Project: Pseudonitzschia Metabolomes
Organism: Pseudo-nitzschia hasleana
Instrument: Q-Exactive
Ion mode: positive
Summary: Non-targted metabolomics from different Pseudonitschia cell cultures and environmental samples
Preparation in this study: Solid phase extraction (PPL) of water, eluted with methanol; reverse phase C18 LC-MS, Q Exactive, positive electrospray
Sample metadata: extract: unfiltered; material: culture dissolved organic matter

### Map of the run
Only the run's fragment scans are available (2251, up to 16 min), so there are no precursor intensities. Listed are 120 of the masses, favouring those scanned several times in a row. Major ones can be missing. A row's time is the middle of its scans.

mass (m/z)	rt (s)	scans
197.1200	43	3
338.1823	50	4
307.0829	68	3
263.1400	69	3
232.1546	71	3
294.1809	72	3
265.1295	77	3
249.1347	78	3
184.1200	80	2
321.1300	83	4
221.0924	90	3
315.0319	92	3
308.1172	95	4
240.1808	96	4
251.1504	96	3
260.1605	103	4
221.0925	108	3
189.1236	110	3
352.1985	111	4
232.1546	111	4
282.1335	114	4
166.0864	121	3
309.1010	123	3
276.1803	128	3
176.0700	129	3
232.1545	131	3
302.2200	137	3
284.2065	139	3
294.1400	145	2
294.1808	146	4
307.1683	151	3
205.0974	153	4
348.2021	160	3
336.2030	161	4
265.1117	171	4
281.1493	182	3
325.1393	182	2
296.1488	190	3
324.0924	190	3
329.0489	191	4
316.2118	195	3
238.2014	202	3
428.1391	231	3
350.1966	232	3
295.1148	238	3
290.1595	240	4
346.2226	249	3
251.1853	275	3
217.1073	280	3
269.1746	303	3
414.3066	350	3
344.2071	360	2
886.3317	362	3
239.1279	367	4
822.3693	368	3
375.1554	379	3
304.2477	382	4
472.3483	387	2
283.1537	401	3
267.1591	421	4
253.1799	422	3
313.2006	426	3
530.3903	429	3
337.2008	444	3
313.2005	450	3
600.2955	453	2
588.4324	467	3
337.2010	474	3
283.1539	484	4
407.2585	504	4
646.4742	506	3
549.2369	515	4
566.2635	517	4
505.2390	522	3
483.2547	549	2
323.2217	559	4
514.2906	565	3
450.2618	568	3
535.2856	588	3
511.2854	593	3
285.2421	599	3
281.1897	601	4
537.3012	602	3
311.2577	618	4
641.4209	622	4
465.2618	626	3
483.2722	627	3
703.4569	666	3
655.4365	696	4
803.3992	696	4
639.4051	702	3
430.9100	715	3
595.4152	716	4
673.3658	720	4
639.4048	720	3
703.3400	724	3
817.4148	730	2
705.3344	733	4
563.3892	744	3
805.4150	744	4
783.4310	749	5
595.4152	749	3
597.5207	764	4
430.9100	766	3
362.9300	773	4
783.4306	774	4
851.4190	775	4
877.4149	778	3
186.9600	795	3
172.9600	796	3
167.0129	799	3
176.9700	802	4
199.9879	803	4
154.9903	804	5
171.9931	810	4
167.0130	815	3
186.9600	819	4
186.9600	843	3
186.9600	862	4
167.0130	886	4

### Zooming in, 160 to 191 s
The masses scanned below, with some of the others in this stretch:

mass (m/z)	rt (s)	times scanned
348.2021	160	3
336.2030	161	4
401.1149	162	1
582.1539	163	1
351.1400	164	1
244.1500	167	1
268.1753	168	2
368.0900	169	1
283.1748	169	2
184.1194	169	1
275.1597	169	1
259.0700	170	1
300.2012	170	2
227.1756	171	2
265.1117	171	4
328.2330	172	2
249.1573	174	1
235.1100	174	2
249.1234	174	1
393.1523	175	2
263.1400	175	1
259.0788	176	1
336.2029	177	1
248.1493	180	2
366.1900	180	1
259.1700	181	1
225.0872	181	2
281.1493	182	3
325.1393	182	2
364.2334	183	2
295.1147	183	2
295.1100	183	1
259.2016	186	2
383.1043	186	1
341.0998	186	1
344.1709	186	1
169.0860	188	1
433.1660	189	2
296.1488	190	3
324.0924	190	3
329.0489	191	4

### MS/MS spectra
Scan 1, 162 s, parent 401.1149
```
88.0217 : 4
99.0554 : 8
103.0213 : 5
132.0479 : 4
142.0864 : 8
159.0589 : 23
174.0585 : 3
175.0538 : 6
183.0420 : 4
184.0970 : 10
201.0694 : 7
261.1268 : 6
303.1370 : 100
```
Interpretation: [M+H]+ of C13H25N2O8PS, probably S-acetylphosphopantotheine, CC(=O)SCCNC(=O)CCNC(=O)C(O)C(C)(C)COP(=O)(O)O. Likely class: Carboxylic acids and derivatives.
Annotated peaks: 88.0217 C3H6NS+; 99.0554 C4H7N2O+; 103.0213 C4H7OS+ (piece *CCSC(C)=O); 142.0864 C7H12NO2+; 159.0589 C6H11N2OS+; 175.0538 C6H11N2O2S+; 184.0970 C9H14NO3+; 201.0694 C8H13N2O2S+; 261.1268 C11H21N2O3S+ (loss of C2H5O5P); 303.1370 C13H23N2O4S+ (piece *CC(C)(C)C(O)C(=O)NCCC(=O)NCCSC(C)=O)
Structure candidates for C13H25N2O8PS [M+H]+, most likely first: 0.70 S-acetylphosphopantotheine, CC(=O)SCCNC(=O)CCNC(=O)C(O)C(C)(C)COP(=O)(O)O; 0.30 something else

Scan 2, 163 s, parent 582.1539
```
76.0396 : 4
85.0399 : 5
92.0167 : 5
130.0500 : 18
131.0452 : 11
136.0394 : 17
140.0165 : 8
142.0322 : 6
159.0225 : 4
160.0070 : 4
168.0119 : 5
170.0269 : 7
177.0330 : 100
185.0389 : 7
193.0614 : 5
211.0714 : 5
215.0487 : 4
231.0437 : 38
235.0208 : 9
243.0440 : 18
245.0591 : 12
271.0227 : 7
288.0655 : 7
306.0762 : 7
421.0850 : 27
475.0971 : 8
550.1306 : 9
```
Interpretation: Candidate ion formulas, none certain: C28H28N3O9S+ 0.11. Low-mass fragments fit 130.0500 C5H8NO3+.

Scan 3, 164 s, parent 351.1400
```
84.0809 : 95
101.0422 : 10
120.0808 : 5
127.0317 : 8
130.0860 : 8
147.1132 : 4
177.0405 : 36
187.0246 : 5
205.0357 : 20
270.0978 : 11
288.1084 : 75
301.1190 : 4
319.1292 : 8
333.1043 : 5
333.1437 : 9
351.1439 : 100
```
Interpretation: Low-mass fragments fit 130.0860 C6H12NO2+, 84.0809 C5H10N+. Possible markers: 84.0809 (lysine or pipecolate immonium).

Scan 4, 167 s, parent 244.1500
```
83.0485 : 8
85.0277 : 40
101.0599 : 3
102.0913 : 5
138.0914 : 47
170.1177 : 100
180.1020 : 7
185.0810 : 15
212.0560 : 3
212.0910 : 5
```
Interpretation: Not annotated.

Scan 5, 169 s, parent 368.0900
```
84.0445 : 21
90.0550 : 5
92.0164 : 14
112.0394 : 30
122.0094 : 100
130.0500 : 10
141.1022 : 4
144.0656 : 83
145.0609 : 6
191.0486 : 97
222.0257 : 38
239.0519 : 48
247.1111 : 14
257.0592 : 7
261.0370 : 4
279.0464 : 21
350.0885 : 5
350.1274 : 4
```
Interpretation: Low-mass fragments fit 145.0609 C5H9N2O3+, 144.0656 C6H10NO3+, 130.0500 C5H8NO3+, 112.0394 C5H6NO2+, 90.0550 C3H8NO2+, 84.0445 C4H6NO+. Possible markers: 84.0445 (glutamate or glutamine fragment).

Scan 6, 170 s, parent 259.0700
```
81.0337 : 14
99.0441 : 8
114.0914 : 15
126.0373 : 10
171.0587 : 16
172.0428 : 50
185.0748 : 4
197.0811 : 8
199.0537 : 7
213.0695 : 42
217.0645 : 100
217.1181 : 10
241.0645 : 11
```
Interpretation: Low-mass fragments fit 99.0441 C5H7O2+, 81.0337 C5H5O+.

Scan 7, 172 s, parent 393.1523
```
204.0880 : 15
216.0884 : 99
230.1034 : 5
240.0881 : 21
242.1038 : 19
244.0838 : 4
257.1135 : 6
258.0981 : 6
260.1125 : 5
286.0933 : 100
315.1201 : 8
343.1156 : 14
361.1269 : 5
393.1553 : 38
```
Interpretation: Ion formula probably C16H21N6O6+.
Annotated peaks: 204.0880 C9H10N5O+ (loss of C7H11NO5); 216.0884 C10H10N5O+ (loss of C6H11NO5); 240.0881 C12H10N5O+ (loss of C4H11NO5); 242.1038 C12H12N5O+ (loss of C4H9NO5); 257.1135 C11H17N2O5+ (loss of C5H4N4O); 260.1125 C11H18NO6+ (loss of C5H3N5); 286.0933 C13H12N5O3+ (loss of C3H9NO3); 315.1201 C14H15N6O3+ (loss of C2H6O3); 343.1156 C15H15N6O4+; 361.1269 C15H17N6O5+ (loss of CH4O); 393.1553 C16H21N6O6+ (precursor)
Structure candidates for C16H20N6O6 [M+H]+, most likely first: 0.25 COC(=O)NC(C(=O)OC)C(O)Cc1c(C)nc2n(C)c3nc[nH]c3c(=O)n12; 0.03 COC(Cc1c(C)nc2n(C)c3nc[nH]c3c(=O)n12)C(NC(=O)CO)C(=O)O (in silico); 0.72 something else

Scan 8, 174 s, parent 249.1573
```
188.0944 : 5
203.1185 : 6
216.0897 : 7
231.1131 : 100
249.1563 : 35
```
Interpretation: Ion formula C12H22N2NaO2+; adduct and structure open. This ion alone may not settle the call. Some main peaks are unassigned, so the spectrum may be mixed.

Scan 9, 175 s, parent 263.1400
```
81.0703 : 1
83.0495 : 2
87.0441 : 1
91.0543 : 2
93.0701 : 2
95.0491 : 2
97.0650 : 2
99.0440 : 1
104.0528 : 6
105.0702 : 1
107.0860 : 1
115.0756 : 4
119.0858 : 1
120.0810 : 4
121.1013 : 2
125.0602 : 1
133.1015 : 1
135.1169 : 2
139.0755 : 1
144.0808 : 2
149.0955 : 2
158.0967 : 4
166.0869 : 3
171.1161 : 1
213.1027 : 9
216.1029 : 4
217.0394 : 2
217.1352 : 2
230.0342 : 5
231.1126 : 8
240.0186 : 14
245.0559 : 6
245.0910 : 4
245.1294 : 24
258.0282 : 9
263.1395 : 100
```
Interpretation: Ion formula probably C14H19N2O3+.
Annotated peaks: 81.0703 C6H9+ (loss of C8H10N2O3); 83.0495 C5H7O+ (loss of C9H12N2O2); 87.0441 C4H7O2+ (loss of C10H12N2O); 91.0543 C7H7+ (loss of C7H12N2O3); 93.0701 C7H9+ (loss of C7H10N2O3); 95.0491 C6H7O+ (loss of C8H12N2O2); 97.0650 C6H9O+ (loss of C8H10N2O2); 99.0440 C5H7O2+ (loss of C9H12N2O); 105.0702 C8H9+ (loss of C6H10N2O3); 107.0860 C8H11+ (loss of C6H8N2O3); 115.0756 C6H11O2+ (loss of C8H8N2O); 119.0858 C9H11+ (loss of C5H8N2O3); 120.0810 C8H10N+ (loss of C6H9NO3); 121.1013 C9H13+ (loss of C5H6N2O3); 125.0602 C7H9O2+ (loss of C7H10N2O); 133.1015 C10H13+ (loss of C4H6N2O3); 135.1169 C10H15+ (loss of C4H4N2O3); 139.0755 C8H11O2+ (loss of C6H8N2O); 144.0808 C10H10N+ (loss of C4H9NO3); 149.0955 C10H13O+ (loss of C4H6N2O2); 158.0967 C11H12N+ (loss of C3H7NO3); 166.0869 C9H12NO2+ (loss of C5H7NO); 171.1161 C13H15+ (loss of CH4N2O3); 213.1027 C13H13N2O+; 216.1029 C13H14NO2+ (loss of CH5NO); 231.1126 C13H15N2O2+ (loss of CH4O); 245.1294 C14H17N2O2+ (loss of H2O); 263.1395 C14H19N2O3+ (precursor)

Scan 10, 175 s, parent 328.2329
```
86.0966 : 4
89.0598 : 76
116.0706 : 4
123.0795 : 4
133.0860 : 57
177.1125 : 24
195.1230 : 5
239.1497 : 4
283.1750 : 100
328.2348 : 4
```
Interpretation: Tentatively CCOCCOCCOCCOCCOCCOCCO (C14H30O7, [M+NH4]+). Likely class: Organooxygen compounds.
Annotated peaks: 89.0598 C4H9O2+; 133.0860 C6H13O3+; 177.1125 C8H17O4+; 195.1230 C8H19O5+ (loss of C6H15NO2); 239.1497 C10H23O6+ (loss of C4H11NO); 283.1750 C12H27O7+ (loss of C2H7N); 328.2348 C14H34NO7+ (precursor)
Structure candidates for C14H30O7 [M+NH4]+, most likely first: 0.63 CCOCCOCCOCCOCCOCCOCCO; 0.37 something else

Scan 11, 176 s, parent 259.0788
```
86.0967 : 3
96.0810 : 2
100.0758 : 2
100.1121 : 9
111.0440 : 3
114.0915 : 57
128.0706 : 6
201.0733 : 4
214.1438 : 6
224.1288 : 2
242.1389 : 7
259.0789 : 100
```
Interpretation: Ion formula probably C9H16NaO7+. This ion alone may not settle the call.

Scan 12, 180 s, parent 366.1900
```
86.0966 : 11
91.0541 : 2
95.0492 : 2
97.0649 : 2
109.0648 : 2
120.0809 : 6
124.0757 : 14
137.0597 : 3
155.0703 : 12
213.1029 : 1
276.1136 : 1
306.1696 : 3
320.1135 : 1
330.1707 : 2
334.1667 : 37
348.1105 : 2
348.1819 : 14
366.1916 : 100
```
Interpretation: Low-mass fragments fit 155.0703 C8H11O3+, 124.0757 C7H10NO+, 120.0809 C8H10N+, 109.0648 C7H9O+, 97.0649 C6H9O+, 95.0492 C6H7O+, 91.0541 C7H7+, 86.0966 C5H12N+. Possible markers: 120.0809 (phenylalanine immonium), 86.0966 (leucine or isoleucine immonium).

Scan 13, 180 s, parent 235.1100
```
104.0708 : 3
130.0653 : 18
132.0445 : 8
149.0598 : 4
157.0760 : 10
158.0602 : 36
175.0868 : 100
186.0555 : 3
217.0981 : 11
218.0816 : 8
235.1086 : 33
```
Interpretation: C12H15N2O3+; most likely C12H14N2O3 as [M+H]+. No structure assigned.
Annotated peaks: 130.0653 C9H8N+ (loss of C3H7NO3); 132.0445 C8H6NO+ (loss of C4H9NO2); 149.0598 C9H9O2+ (loss of C3H6N2O); 157.0760 C10H9N2+ (loss of C2H6O3); 158.0602 C10H8NO+ (loss of C2H7NO2); 175.0868 C10H11N2O+ (loss of C2H4O2); 217.0981 C12H13N2O2+ (loss of H2O); 218.0816 C12H12NO3+ (loss of NH3); 235.1086 C12H15N2O3+ (precursor)

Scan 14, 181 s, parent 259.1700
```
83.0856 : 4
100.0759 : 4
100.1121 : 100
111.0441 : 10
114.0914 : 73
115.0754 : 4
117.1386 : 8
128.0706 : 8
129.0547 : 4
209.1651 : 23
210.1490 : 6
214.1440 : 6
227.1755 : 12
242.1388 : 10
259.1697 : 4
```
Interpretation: Low-mass fragments fit 117.1386 C6H17N2+, 111.0441 C6H7O2+, 100.1121 C6H14N+.

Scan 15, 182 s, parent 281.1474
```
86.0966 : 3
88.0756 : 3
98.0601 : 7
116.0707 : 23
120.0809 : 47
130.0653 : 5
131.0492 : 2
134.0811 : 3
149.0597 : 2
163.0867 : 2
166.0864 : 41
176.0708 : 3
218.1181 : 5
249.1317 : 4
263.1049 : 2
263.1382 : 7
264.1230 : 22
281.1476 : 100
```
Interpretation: C12H22N2NaO4+; most likely C12H22N2O4 as [M+Na]+. No structure assigned. This ion alone may not settle the call.
Annotated peaks: 86.0966 C5H12N+ (loss of C7H10NNaO4); 88.0756 C4H10NO+ (loss of C8H12NNaO3); 98.0601 C5H8NO+ (loss of C7H14NNaO3); 116.0707 C5H10NO2+ (loss of C7H12NNaO2); 120.0809 C8H10N+; 130.0653 C9H8N+; 131.0492 C9H7O+; 134.0811 C5H12NO3+ (loss of C7H10NNaO); 149.0597 C9H9O2+; 163.0867 C9H11N2O+; 166.0864 C9H12NO2+; 176.0708 C10H10NO2+; 281.1476 C12H22N2NaO4+ (precursor)

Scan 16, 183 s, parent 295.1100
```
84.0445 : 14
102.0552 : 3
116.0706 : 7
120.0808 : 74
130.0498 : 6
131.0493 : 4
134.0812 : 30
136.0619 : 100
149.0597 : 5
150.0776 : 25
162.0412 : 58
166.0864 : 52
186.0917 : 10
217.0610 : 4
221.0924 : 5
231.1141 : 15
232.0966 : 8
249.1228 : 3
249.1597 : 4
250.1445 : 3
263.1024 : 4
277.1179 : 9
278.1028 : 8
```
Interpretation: Low-mass fragments fit 162.0412 C6H4N5O+, 150.0776 C6H8N5+, 136.0619 C5H6N5+, 134.0812 C5H12NO3+, 130.0498 C5H8NO3+, 120.0808 C8H10N+, 116.0706 C5H10NO2+, 84.0445 C4H6NO+. Possible markers: 136.0619 (protonated adenine), 120.0808 (phenylalanine immonium).

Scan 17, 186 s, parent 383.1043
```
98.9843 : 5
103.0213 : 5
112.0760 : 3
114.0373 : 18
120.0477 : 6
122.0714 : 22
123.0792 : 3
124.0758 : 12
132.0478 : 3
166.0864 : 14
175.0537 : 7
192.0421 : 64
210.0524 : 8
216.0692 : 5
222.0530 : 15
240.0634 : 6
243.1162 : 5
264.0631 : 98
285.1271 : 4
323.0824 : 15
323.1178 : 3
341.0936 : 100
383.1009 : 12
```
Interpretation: Losses from the precursor: C2H2O to 341.0936, C2H4O2 to 323.0824. Low-mass fragments fit 124.0758 C7H10NO+, 122.0714 C6H8N3+.

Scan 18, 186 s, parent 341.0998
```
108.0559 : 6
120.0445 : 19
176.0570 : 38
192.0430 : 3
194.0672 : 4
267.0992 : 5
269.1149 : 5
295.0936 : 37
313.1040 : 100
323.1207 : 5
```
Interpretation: Tentatively Nc1nc2ncc(CN(C=O)c3ccc(C(=O)O)cc3)nc2c(=O)[nH]1 (C15H12N6O4, [M+H]+).
Annotated peaks: 108.0559 C5H6N3+; 120.0445 C7H6NO+; 176.0570 C7H6N5O+ (loss of C8H7NO3); 267.0992 C13H11N6O+ (loss of C2H2O3); 269.1149 C13H13N6O+ (loss of C2O3); 295.0936 C14H11N6O2+ (loss of CH2O2); 313.1040 C14H13N6O3+ (loss of CO)
Structure candidates for C15H12N6O4 [M+H]+, most likely first: 0.55 Nc1nc2ncc(CN(C=O)c3ccc(C(=O)O)cc3)nc2c(=O)[nH]1; 0.05 Nc1nc2ncc(CNc3ccc(C(=O)C(=O)O)cc3)nc2c(=O)[nH]1; 0.40 something else

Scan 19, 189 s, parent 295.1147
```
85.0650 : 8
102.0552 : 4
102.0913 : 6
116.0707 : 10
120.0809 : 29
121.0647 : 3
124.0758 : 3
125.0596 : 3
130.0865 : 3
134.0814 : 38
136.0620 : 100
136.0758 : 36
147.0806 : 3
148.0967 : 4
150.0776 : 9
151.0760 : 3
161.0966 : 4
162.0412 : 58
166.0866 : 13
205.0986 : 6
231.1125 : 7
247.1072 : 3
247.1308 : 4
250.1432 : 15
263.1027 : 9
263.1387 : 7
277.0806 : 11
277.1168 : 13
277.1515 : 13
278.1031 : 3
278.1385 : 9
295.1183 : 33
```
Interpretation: C11H15N6O4+; most likely C11H14N6O4 as [M+H]+. No structure assigned.
Annotated peaks: 85.0650 C5H9O+; 102.0913 C5H12NO+ (loss of C6H3N5O3); 116.0707 C5H10NO2+ (loss of C6H5N5O2); 120.0809 C8H10N+ (loss of C3H5N5O4); 134.0814 C5H12NO3+ (loss of C6H3N5O); 136.0620 C5H6N5+ (loss of C6H9NO4); 136.0758 C8H10NO+ (loss of C3H5N5O3); 150.0776 C6H8N5+ (loss of C5H7NO4); 162.0412 C6H4N5O+ (loss of C5H11NO3); 277.0806 C11H11N5O4+•; 295.1183 C11H15N6O4+ (precursor)
Structure candidates for C11H14N6O4 [M+H]+, most likely first: 0.09 NC(=O)Nc1ncnc2c1ncn2C1CC(O)C(CO)O1; 0.03 O=C(Nc1ncnc2nc[nH]c12)NC1COC(CO)C1O (in silico); 0.88 something else

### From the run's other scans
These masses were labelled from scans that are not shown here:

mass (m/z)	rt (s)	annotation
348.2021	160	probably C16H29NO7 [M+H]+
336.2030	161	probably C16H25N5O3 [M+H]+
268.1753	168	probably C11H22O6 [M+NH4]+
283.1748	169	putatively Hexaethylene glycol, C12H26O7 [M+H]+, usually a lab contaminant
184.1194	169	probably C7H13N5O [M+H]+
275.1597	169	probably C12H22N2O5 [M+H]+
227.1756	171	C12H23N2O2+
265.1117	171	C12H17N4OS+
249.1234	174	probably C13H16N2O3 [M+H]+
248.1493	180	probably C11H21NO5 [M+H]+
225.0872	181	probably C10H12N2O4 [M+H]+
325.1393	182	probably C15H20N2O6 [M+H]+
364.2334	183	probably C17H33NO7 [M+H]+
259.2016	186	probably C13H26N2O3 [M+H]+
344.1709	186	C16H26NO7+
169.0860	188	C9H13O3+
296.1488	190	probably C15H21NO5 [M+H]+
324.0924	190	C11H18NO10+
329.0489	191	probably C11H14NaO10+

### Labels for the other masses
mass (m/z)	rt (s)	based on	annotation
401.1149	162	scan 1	likely S-acetylphosphopantotheine, C13H25N2O8PS [M+H]+
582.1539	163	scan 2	no label
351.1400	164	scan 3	no label
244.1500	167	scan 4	no label
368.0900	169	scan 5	no label
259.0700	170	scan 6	no label
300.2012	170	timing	probably [M+NH4]+ of the molecule that gives 283.1748 (putatively Hexaethylene glycol), usually a lab contaminant
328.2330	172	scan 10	tentatively CCOCCOCCOCCOCCOCCOCCO, C14H30O7 [M+NH4]+, usually a lab contaminant
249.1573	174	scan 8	probably C12H22N2NaO2+ (the spectrum may be mixed)
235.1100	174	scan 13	probably C12H14N2O3 [M+H]+
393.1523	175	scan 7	tentatively C16H21N6O6+
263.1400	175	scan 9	tentatively C14H19N2O3+
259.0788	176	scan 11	tentatively C9H16NaO7+
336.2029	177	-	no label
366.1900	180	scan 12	no label
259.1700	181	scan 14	no label
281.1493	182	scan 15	probably C12H22N2O4 [M+Na]+
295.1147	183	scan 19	probably C11H14N6O4 [M+H]+
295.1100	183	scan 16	no label
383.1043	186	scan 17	no label
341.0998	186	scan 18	tentatively Nc1nc2ncc(CN(C=O)c3ccc(C(=O)O)cc3)nc2c(=O)[nH]1, C15H12N6O4 [M+H]+
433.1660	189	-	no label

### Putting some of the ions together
- At 169 s, 2 masses probably come from one molecule, putatively Hexaethylene glycol (C12H26O7), usually a lab contaminant: 283.1748 [M+H]+ and 300.2012 [M+NH4]+.